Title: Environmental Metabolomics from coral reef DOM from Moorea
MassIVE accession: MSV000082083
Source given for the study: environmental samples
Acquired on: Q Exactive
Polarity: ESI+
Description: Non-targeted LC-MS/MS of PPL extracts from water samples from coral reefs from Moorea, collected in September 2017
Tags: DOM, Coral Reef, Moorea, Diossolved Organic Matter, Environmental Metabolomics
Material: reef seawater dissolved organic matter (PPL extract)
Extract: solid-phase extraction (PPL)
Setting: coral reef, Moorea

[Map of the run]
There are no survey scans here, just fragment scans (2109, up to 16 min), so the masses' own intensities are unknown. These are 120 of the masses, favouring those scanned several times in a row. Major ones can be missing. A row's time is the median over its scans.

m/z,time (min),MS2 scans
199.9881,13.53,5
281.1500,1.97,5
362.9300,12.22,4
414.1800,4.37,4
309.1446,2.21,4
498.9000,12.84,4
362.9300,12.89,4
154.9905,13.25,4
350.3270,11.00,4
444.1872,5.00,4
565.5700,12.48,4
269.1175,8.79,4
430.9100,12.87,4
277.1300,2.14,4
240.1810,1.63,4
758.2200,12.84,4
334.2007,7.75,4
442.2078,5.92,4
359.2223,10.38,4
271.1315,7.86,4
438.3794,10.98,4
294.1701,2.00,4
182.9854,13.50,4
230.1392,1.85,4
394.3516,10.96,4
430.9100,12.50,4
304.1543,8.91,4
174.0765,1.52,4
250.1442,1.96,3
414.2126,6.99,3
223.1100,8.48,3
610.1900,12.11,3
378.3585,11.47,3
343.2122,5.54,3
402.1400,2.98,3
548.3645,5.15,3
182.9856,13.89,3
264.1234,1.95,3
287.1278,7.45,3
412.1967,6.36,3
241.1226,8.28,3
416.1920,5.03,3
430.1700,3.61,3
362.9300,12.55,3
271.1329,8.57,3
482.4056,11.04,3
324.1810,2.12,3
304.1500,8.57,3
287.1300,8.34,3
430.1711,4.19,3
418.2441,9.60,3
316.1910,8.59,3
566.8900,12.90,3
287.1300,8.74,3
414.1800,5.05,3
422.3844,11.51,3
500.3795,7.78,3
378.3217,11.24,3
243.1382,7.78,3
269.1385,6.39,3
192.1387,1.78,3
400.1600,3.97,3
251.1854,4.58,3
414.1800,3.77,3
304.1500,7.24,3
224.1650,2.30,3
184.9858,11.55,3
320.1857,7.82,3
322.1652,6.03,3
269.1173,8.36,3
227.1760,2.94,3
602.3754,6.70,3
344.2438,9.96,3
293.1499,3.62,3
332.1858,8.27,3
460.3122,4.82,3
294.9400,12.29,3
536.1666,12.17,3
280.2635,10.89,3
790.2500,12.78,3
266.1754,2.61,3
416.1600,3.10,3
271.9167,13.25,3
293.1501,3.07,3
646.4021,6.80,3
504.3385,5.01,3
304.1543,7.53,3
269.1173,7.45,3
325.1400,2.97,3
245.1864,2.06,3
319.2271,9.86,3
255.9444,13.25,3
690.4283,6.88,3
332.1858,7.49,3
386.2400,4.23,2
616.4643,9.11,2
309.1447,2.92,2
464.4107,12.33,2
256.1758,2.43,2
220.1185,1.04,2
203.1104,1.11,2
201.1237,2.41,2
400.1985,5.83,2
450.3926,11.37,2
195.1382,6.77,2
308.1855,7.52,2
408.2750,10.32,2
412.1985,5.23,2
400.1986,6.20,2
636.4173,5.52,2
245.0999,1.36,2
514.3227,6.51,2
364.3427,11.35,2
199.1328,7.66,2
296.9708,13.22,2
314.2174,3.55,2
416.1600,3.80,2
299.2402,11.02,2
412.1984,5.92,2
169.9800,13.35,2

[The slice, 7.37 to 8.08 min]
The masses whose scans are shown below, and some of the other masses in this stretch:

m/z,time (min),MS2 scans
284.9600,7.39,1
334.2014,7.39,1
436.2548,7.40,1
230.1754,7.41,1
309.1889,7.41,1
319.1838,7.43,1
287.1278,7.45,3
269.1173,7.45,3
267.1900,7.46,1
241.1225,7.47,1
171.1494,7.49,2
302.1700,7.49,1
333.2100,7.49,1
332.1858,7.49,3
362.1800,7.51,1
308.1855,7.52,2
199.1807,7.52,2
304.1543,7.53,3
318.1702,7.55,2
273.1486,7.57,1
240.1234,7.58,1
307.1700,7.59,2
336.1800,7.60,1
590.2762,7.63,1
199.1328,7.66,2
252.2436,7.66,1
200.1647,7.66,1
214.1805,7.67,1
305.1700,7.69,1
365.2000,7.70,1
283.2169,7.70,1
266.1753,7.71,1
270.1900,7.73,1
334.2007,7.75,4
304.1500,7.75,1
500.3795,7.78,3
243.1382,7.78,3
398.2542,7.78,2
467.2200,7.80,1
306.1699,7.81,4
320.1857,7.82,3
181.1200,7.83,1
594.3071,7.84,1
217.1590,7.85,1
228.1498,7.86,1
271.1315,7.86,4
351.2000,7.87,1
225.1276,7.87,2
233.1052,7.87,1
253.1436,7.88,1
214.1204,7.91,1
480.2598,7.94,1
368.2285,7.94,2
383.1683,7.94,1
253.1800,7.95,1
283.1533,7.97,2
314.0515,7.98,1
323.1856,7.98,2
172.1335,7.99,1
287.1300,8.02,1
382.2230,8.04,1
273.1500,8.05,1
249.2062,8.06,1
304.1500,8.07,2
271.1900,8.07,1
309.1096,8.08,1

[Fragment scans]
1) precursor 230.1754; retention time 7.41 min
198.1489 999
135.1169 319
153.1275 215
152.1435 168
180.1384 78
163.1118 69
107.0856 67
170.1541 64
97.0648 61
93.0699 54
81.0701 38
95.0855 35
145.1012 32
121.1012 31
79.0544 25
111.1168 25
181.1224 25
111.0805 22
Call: C12H24NO3+; most likely C12H23NO3 as [M+H]+. No structure assigned. (p = 1.00). Class: Fatty Acyls.
Peaks:
  198.1489: C11H20NO2+ (loss of CH4O)
  180.1384: C11H18NO+
  170.1541: C10H20NO+ (loss of C2H4O2)
  163.1118: C11H15O+
  153.1275: C10H17O+ (loss of C2H7NO2)
  152.1435: C10H18N+ (loss of C2H6O3)
  135.1169: C10H15+
  107.0856: C8H11+
  97.0648: C6H9O+
  93.0699: C7H9+

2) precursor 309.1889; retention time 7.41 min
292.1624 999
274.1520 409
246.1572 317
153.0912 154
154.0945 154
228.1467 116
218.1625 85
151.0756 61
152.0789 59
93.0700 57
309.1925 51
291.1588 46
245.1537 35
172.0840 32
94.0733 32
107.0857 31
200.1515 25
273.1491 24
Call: Losses from the precursor: NH3 to 292.1624, H2O + NH3 to 274.1520. Small ions: 153.0912 C9H13O2+, 151.0756 C9H11O2+, 93.0700 C7H9+. No confident formula. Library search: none.

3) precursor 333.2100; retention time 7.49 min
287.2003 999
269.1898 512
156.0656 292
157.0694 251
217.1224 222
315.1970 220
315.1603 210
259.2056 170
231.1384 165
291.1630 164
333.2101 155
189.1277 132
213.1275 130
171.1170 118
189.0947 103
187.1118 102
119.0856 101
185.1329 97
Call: Losses from the precursor: C3H6 to 291.1630. Small ions: 171.1170 C13H15+, 119.0856 C9H11+. No confident formula. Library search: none.

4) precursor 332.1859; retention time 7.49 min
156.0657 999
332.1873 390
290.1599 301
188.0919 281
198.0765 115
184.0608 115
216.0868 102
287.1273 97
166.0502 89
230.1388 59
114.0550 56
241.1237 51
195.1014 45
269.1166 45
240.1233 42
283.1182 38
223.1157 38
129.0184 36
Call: Tentative composition C19H26NO4+. (p = 0.72).
Peaks:
  332.1873: C19H26NO4+ (precursor)
  287.1273: C17H19O4+ (loss of C2H7N)
  269.1166: C17H17O3+
  240.1233: C12H18NO4+ (loss of C7H8)
  230.1388: C11H20NO4+
  198.0765: C9H12NO4+
  195.1014: C11H15O3+
  188.0919: C8H14NO4+
  184.0608: C8H10NO4+
  166.0502: C8H8NO3+
  156.0657: C7H10NO3+
  114.0550: C5H8NO2+

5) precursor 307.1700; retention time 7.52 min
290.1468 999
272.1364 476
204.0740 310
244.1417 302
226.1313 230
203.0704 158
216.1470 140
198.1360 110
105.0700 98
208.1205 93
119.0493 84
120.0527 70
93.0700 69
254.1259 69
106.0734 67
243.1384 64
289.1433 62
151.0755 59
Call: Small ions: 151.0755 C9H11O2+, 105.0700 C8H9+, 93.0700 C7H9+. No confident formula. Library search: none.

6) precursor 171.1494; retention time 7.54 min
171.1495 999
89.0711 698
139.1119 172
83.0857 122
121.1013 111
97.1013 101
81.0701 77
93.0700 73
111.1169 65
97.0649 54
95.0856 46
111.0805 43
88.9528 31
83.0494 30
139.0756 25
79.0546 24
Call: C9H19N2O+; most likely C9H18N2O as [M+H]+. No structure assigned. (p = 0.74).
Peaks:
  171.1495: C9H19N2O+ (precursor)
  111.1169: C8H15+ (loss of CH4N2O)
  111.0805: C7H11O+ (loss of C2H8N2)
  97.1013: C7H13+ (loss of C2H6N2O)
  97.0649: C6H9O+ (loss of C3H10N2)
  95.0856: C7H11+ (loss of C2H8N2O)
  93.0700: C7H9+
  89.0711: C3H9N2O+ (loss of C6H10)
  83.0857: C6H11+ (loss of C3H8N2O)
  83.0494: C5H7O+ (loss of C4H12N2)
  81.0701: C6H9+ (loss of C3H10N2O)
Ranked candidates for C9H18N2O [M+H]+:
  3-Cyclohexyl-1,1-dimethylurea, CN(C)C(=O)NC1CCCCC1: 0.19
  something else: 0.81

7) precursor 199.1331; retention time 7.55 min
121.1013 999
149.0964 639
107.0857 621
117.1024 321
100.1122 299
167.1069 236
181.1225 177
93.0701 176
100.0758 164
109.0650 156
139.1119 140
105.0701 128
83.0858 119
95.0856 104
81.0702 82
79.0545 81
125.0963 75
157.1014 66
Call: C11H19O3+; most likely C11H18O3 as [M+H]+. No structure assigned. (p = 0.84).
Peaks:
  181.1225: C11H17O2+ (loss of H2O)
  167.1069: C10H15O2+ (loss of CH4O)
  149.0964: C10H13O+
  139.1119: C9H15O+ (loss of C2H4O2)
  125.0963: C8H13O+ (loss of C3H6O2)
  121.1013: C9H13+ (loss of C2H6O3)
  109.0650: C7H9O+ (loss of C4H10O2)
  107.0857: C8H11+ (loss of C3H8O3)
  105.0701: C8H9+
  95.0856: C7H11+
  93.0701: C7H9+
  83.0858: C6H11+
  81.0702: C6H9+
  79.0545: C6H7+

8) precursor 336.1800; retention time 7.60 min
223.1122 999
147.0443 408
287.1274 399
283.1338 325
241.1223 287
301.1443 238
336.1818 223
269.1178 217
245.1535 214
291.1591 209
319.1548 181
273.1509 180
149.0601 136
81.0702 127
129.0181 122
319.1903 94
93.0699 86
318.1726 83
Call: Losses from the precursor: CH3NO to 291.1591. Formula candidates: C18H26NO5+, score 0.87. Assuming C18H26NO5+: peaks explained: 319.1548 C18H23O5+, 301.1443 C18H21O4+, 291.1591 C17H23O4+, 287.1274 C17H19O4+, 283.1338 C18H19O3+, 269.1178 C17H17O3+, 245.1535 C16H21O2+, 241.1223 C16H17O2+, 223.1122 C16H15O+, 149.0601 C9H9O2+, 147.0443 C9H7O2+, 129.0181 C5H5O4+, 93.0699 C7H9+, 81.0702 C6H9+. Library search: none.

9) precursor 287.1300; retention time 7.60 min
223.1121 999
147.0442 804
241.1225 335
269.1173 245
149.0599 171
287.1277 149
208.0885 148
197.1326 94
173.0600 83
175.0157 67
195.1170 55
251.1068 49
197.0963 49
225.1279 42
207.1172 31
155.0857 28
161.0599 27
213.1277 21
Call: Tentative composition C17H19O4+. (p = 0.80).
Peaks:
  287.1277: C17H19O4+ (precursor)
  269.1173: C17H17O3+ (loss of H2O)
  251.1068: C17H15O2+ (loss of 2 H2O)
  241.1225: C16H17O2+ (loss of CH2O2)
  225.1279: C16H17O+ (loss of CH2O3)
  223.1121: C16H15O+ (loss of CH2O2 + H2O)
  208.0885: C15H12O+•
  197.1326: C15H17+ (loss of C2H2O4)
  197.0963: C14H13O+ (loss of C3H6O3)
  195.1170: C15H15+ (loss of C2H4O4)
  173.0600: C11H9O2+
  149.0599: C9H9O2+
  147.0442: C9H7O2+

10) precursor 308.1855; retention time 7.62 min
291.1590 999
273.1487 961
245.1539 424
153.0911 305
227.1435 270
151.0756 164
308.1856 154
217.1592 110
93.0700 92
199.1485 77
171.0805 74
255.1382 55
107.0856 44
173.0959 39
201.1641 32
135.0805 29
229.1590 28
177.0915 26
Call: C17H26NO4+; most likely C17H22O4 as [M+NH4]+. No structure assigned. (p = 0.99).
Peaks:
  308.1856: C17H26NO4+ (precursor)
  291.1590: C17H23O4+ (loss of NH3)
  273.1487: C17H21O3+ (loss of H2O + NH3)
  255.1382: C17H19O2+ (loss of 2 H2O + NH3)
  245.1539: C16H21O2+ (loss of CH5NO2)
  227.1435: C16H19O+
  217.1592: C15H21O+ (loss of C2H5NO3)
  199.1485: C15H19+
  153.0911: C9H13O2+
  151.0756: C9H11O2+
  107.0856: C8H11+
  93.0700: C7H9+

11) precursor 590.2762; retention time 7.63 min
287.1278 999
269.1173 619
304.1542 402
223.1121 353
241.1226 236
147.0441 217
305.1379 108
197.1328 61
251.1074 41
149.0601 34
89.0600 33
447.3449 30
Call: Formula candidates: C34H40NO8+, score 0.48. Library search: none.

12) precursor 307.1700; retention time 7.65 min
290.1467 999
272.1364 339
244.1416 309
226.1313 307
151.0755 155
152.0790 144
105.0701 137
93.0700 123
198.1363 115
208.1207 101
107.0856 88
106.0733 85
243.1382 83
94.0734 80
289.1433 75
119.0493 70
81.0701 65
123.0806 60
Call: Small ions: 151.0755 C9H11O2+, 123.0806 C8H11O+, 107.0856 C8H11+, 105.0701 C8H9+, 93.0700 C7H9+, 81.0701 C6H9+. No confident formula. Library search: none.

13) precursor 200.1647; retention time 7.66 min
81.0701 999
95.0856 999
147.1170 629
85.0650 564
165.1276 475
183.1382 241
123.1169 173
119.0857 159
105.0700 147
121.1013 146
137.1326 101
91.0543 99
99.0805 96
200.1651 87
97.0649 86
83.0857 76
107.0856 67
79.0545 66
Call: Composition C11H22NO2+; not identified further. (p = 0.96).
Peaks:
  200.1651: C11H22NO2+ (precursor)
  183.1382: C11H19O2+ (loss of NH3)
  165.1276: C11H17O+ (loss of H2O + NH3)
  147.1170: C11H15+ (loss of 2 H2O + NH3)
  137.1326: C10H17+ (loss of CH5NO2)
  123.1169: C9H15+ (loss of C2H7NO2)
  121.1013: C9H13+
  119.0857: C9H11+
  107.0856: C8H11+
  105.0700: C8H9+
  99.0805: C6H11O+
  97.0649: C6H9O+
  95.0856: C7H11+
  91.0543: C7H7+
  85.0650: C5H9O+
  83.0857: C6H11+
  81.0701: C6H9+
  79.0545: C6H7+

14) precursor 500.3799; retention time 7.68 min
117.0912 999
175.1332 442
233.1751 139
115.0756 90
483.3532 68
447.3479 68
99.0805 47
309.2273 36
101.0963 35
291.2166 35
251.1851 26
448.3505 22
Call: [M+NH4]+ of C24H50O9, probably PPG (8), CC(O)COC(C)COC(C)COC(C)COC(C)COC(C)COC(C)COC(C)CO. (p = 0.77).
Peaks:
  483.3532: C24H51O9+ (loss of NH3)
  233.1751: C12H25O4+
  175.1332: C9H19O3+
  117.0912: C6H13O2+
  115.0756: C6H11O2+
  99.0805: C6H11O+
Ranked candidates for C24H50O9 [M+NH4]+:
  PPG (8), CC(O)COC(C)COC(C)COC(C)COC(C)COC(C)COC(C)COC(C)CO: 0.77
  OCCCOCCCOCCCOCCCOCCCOCCCOCCCOCCCO: 0.05
  CC(O)COC(C)COC(C)COC(C)COCC(C)OCC(C)OCC(C)OCC(C)O: 0.04
  something else: 0.14

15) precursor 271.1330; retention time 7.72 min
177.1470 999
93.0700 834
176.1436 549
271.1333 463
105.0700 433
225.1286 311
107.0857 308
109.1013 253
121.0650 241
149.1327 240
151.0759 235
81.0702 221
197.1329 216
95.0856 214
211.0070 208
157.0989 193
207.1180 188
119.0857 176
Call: Composition C17H19O3+; not identified further. (p = 1.00).
Peaks:
  271.1333: C17H19O3+ (precursor)
  225.1286: C16H17O+ (loss of CH2O2)
  207.1180: C16H15+ (loss of CH2O2 + H2O)
  197.1329: C15H17+ (loss of C2H2O3)
  151.0759: C9H11O2+
  121.0650: C8H9O+
  119.0857: C9H11+
  109.1013: C8H13+
  107.0857: C8H11+
  105.0700: C8H9+
  95.0856: C7H11+
  93.0700: C7H9+
  81.0702: C6H9+

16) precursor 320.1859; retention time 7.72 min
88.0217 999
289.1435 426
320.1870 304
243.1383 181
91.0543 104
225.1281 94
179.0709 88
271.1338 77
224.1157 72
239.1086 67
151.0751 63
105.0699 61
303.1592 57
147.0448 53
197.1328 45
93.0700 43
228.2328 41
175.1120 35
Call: C18H26NO4+; most likely C18H22O4 as [M+NH4]+. No structure assigned.

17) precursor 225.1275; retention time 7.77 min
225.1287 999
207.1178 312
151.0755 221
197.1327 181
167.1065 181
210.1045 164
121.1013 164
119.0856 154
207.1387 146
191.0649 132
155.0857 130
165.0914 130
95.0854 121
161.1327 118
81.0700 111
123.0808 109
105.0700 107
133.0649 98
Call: Tentative composition C16H17O+. (p = 0.59).
Peaks:
  225.1287: C16H17O+ (precursor)
  210.1045: C15H14O+•
  207.1178: C16H15+ (loss of H2O)
  197.1327: C15H17+ (loss of CO)
  155.0857: C12H11+ (loss of C4H6O)
  133.0649: C9H9O+ (loss of C7H8)
  123.0808: C8H11O+
  121.1013: C9H13+
  119.0856: C9H11+
  105.0700: C8H9+
  95.0854: C7H11+
  81.0700: C6H9+

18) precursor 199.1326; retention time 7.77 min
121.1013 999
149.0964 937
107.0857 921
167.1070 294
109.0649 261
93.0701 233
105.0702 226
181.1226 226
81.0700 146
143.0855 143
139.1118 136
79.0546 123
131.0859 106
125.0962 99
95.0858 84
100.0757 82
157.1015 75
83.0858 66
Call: C11H19O3+; most likely C11H18O3 as [M+H]+. No structure assigned. (p = 0.86).
Peaks:
  181.1226: C11H17O2+ (loss of H2O)
  167.1070: C10H15O2+ (loss of CH4O)
  149.0964: C10H13O+
  139.1118: C9H15O+ (loss of C2H4O2)
  131.0859: C10H11+
  125.0962: C8H13O+ (loss of C3H6O2)
  121.1013: C9H13+ (loss of C2H6O3)
  109.0649: C7H9O+ (loss of C4H10O2)
  107.0857: C8H11+ (loss of C3H8O3)
  105.0702: C8H9+
  95.0858: C7H11+
  93.0701: C7H9+
  83.0858: C6H11+
  81.0700: C6H9+
  79.0546: C6H7+

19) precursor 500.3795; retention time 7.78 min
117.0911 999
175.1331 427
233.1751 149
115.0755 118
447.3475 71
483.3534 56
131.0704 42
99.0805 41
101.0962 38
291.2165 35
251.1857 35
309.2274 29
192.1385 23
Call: [M+NH4]+ of C24H50O9, probably PPG (8), CC(O)COC(C)COC(C)COC(C)COC(C)COC(C)COC(C)COC(C)CO. (p = 0.77).
Peaks:
  483.3534: C24H51O9+ (loss of NH3)
  233.1751: C12H25O4+
  175.1331: C9H19O3+
  131.0704: C6H11O3+
  117.0911: C6H13O2+
  115.0755: C6H11O2+
  99.0805: C6H11O+
Ranked candidates for C24H50O9 [M+NH4]+:
  PPG (8), CC(O)COC(C)COC(C)COC(C)COC(C)COC(C)COC(C)COC(C)CO: 0.77
  OCCCOCCCOCCCOCCCOCCCOCCCOCCCOCCCO: 0.05
  CC(O)COC(C)COC(C)COC(C)COCC(C)OCC(C)OCC(C)OCC(C)O: 0.04
  something else: 0.14

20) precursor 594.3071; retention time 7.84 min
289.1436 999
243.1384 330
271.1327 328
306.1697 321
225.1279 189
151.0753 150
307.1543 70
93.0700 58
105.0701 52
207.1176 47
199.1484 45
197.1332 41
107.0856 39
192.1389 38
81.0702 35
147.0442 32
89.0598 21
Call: Formula candidates: C34H44NO8+, score 0.76. Assuming C34H44NO8+: assigned ions: 307.1543 C17H23O5+, 306.1697 C17H24NO4+, 289.1436 C17H21O4+, 271.1327 C17H19O3+, 243.1384 C16H19O2+, 225.1279 C16H17O+, 207.1176 C16H15+, 199.1484 C15H19+, 197.1332 C15H17+, 151.0753 C9H11O2+, 105.0701 C8H9+, 93.0700 C7H9+. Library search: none.

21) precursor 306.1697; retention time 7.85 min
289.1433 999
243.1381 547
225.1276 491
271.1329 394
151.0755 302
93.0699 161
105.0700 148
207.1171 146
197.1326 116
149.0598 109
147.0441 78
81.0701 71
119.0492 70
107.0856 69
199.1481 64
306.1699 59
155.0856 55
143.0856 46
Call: Composition C17H24NO4+; not identified further. (p = 1.00).
Peaks:
  306.1699: C17H24NO4+ (precursor)
  289.1433: C17H21O4+ (loss of NH3)
  271.1329: C17H19O3+ (loss of H2O + NH3)
  243.1381: C16H19O2+ (loss of CH5NO2)
  225.1276: C16H17O+
  207.1171: C16H15+
  199.1481: C15H19+
  197.1326: C15H17+
  155.0856: C12H11+
  151.0755: C9H11O2+
  149.0598: C9H9O2+
  147.0441: C9H7O2+
  143.0856: C11H11+
  119.0492: C8H7O+
  107.0856: C8H11+
  105.0700: C8H9+
  93.0699: C7H9+
  81.0701: C6H9+

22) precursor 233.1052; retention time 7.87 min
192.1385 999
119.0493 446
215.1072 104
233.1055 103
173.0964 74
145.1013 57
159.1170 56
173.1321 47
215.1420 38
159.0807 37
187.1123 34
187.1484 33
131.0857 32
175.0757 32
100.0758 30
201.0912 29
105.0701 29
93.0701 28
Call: Tentative composition C14H14N2Na+. Another ion of the same compound would help confirm this. Much of the strong signal is not assigned to this ion.

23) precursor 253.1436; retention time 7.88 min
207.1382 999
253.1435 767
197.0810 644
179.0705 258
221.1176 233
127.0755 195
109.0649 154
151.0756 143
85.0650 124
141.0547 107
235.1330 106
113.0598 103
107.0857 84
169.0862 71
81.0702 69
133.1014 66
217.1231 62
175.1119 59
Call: C14H21O4+; most likely C14H20O4 as [M+H]+. No structure assigned. (p = 0.90).
Peaks:
  253.1435: C14H21O4+ (precursor)
  235.1330: C14H19O3+ (loss of H2O)
  221.1176: C13H17O3+ (loss of CH4O)
  217.1231: C14H17O2+ (loss of 2 H2O)
  207.1382: C13H19O2+ (loss of CH2O2)
  197.0810: C10H13O4+ (loss of C4H8)
  179.0705: C10H11O3+ (loss of C4H10O)
  175.1119: C12H15O+ (loss of C2H6O3)
  169.0862: C9H13O3+ (loss of C5H8O)
  151.0756: C9H11O2+
  141.0547: C7H9O3+
  133.1014: C10H13+
  127.0755: C7H11O2+
  113.0598: C6H9O2+
  109.0649: C7H9O+
  107.0857: C8H11+
  85.0650: C5H9O+
  81.0702: C6H9+

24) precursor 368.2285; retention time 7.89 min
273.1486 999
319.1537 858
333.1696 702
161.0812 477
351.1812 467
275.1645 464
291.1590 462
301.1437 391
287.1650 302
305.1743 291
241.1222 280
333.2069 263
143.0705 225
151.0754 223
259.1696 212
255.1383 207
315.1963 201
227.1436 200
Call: Composition C16H34NO8+; not identified further. Another ion of the same compound would help confirm this. Much of the strong signal is not assigned to this ion.

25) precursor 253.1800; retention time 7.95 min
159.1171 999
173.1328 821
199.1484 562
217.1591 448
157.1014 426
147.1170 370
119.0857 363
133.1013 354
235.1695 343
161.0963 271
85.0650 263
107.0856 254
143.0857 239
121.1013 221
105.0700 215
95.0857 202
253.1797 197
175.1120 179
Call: C15H25O3+; most likely C15H24O3 as [M+H]+. No structure assigned. (p = 0.84).
Peaks:
  253.1797: C15H25O3+ (precursor)
  235.1695: C15H23O2+ (loss of H2O)
  217.1591: C15H21O+ (loss of 2 H2O)
  199.1484: C15H19+ (loss of 3 H2O)
  175.1120: C12H15O+
  173.1328: C13H17+
  159.1171: C12H15+
  157.1014: C12H13+
  147.1170: C11H15+
  133.1013: C10H13+
  121.1013: C9H13+
  119.0857: C9H11+
  107.0856: C8H11+
  105.0700: C8H9+
  95.0857: C7H11+
  85.0650: C5H9O+

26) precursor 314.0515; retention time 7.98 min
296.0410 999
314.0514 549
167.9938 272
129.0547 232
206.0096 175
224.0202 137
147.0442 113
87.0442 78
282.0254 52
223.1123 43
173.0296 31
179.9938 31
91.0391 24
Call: Losses from the precursor: H2O to 296.0410, C6H10O4 to 167.9938. Formula candidates: C9H14N3NaO6P+, score 0.84. Top candidate: [M+Na]+ of C9H14N3O6P. Assuming C9H14N3NaO6P+: fragment formulas: 296.0410 C9H12N3NaO5P+, 282.0254 C8H10N3NaO5P+, 87.0442 C4H7O2+. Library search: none.

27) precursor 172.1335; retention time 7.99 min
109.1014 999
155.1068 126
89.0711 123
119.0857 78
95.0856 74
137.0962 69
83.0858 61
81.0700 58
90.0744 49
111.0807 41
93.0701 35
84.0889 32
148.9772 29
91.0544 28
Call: C9H18NO2+; most likely C9H14O2 as [M+NH4]+. No structure assigned. (p = 0.83).
Peaks:
  155.1068: C9H15O2+ (loss of NH3)
  137.0962: C9H13O+ (loss of H2O + NH3)
  119.0857: C9H11+ (loss of 2 H2O + NH3)
  111.0807: C7H11O+ (loss of C2H7NO)
  109.1014: C8H13+ (loss of CH5NO2)
  95.0856: C7H11+ (loss of C2H7NO2)
  83.0858: C6H11+ (loss of C3H7NO2)
  81.0700: C6H9+ (loss of C3H9NO2)

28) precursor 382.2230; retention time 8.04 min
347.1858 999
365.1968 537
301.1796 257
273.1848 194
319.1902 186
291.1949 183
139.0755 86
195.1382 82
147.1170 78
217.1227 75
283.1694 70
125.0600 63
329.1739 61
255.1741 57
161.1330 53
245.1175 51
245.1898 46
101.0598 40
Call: C20H32NO6+; most likely C20H28O6 as [M+NH4]+. No structure assigned. (p = 1.00).
Peaks:
  365.1968: C20H29O6+ (loss of NH3)
  347.1858: C20H27O5+ (loss of H2O + NH3)
  319.1902: C19H27O4+ (loss of CH5NO2)
  301.1796: C19H25O3+
  283.1694: C19H23O2+
  273.1848: C18H25O2+
  255.1741: C18H23O+
  245.1898: C17H25O+
  217.1227: C14H17O2+
  195.1382: C12H19O2+
  161.1330: C12H17+
  147.1170: C11H15+
  139.0755: C8H11O2+
  125.0600: C7H9O2+
  101.0598: C5H9O2+

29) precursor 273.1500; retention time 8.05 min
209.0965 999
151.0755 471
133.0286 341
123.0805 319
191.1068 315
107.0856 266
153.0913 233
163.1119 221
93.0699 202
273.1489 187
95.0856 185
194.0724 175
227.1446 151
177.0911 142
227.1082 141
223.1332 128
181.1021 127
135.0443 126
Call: Composition C17H21O3+; not identified further. (p = 1.00).
Peaks:
  273.1489: C17H21O3+ (precursor)
  223.1332: C13H19O3+ (loss of C4H2)
  209.0965: C15H13O+
  194.0724: C14H10O+•
  191.1068: C12H15O2+ (loss of C5H6O)
  181.1021: C14H13+ (loss of C3H8O3)
  177.0911: C11H13O2+ (loss of C6H8O)
  163.1119: C11H15O+
  153.0913: C9H13O2+
  151.0755: C9H11O2+
  135.0443: C8H7O2+
  133.0286: C8H5O2+
  123.0805: C8H11O+
  107.0856: C8H11+
  95.0856: C7H11+
  93.0699: C7H9+

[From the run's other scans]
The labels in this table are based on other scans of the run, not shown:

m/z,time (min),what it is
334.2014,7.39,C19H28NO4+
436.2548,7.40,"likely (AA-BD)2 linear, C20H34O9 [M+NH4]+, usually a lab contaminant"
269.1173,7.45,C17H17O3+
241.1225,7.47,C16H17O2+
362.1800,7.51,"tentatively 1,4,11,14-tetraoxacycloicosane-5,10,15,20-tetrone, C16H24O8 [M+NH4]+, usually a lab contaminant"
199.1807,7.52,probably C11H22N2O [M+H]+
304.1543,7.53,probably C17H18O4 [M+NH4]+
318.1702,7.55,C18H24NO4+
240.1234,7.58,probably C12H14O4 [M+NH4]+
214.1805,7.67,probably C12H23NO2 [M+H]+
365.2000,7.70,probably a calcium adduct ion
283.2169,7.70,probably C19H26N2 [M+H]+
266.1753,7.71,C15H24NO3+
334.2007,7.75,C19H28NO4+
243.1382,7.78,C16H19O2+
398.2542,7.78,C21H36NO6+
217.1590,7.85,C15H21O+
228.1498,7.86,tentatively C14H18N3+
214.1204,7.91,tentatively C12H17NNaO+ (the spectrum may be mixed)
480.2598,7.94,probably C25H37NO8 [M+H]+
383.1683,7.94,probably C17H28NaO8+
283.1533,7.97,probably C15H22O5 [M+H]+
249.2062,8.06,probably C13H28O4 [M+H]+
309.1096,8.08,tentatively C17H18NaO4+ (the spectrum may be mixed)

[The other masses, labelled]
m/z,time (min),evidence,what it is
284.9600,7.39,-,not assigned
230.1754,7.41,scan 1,probably C12H23NO3 [M+H]+
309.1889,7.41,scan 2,not assigned
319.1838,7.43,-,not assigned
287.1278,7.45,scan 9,tentatively C17H19O4+
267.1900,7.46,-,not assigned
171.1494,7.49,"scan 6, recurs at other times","probably C9H18N2O [M+H]+ (perhaps background, or a peak's tail)"
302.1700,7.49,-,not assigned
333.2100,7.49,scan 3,not assigned
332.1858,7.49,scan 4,tentatively C19H26NO4+
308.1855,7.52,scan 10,probably C17H22O4 [M+NH4]+
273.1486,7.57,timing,probably [M+H-H2O]+ of the molecule that gives 308.1855 (C17H22O4)
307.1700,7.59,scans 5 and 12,not assigned
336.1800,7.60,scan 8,not assigned
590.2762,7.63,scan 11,not assigned
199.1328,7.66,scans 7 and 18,probably C11H18O3 [M+H]+
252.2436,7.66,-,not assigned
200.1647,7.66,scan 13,C11H22NO2+
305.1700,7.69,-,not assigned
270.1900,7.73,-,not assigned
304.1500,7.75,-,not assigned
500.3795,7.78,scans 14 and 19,"likely PPG (8), C24H50O9 [M+NH4]+, usually a lab contaminant"
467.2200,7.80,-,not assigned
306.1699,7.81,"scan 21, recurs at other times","C17H24NO4+ (perhaps background, or a peak's tail)"
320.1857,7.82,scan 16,probably C18H22O4 [M+NH4]+
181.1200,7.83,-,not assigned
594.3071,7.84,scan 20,not assigned
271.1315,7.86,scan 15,C17H19O3+
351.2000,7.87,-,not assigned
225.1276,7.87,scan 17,tentatively C16H17O+
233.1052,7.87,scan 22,tentatively C14H14N2Na+ (the spectrum may be mixed)
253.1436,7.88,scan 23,probably C14H20O4 [M+H]+
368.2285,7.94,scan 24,probably C16H34NO8+ (the spectrum may be mixed)
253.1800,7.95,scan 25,probably C15H24O3 [M+H]+
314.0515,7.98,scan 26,not assigned
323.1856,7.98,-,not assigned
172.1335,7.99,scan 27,probably C9H14O2 [M+NH4]+
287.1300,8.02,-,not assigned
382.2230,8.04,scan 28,probably C20H28O6 [M+NH4]+
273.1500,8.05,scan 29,C17H21O3+
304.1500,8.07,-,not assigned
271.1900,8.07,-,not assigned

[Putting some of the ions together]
- At 7.52 min, 2 masses probably come from one molecule, C17H22O4: 308.1855 [M+NH4]+ and 273.1486 [M+H-H2O]+.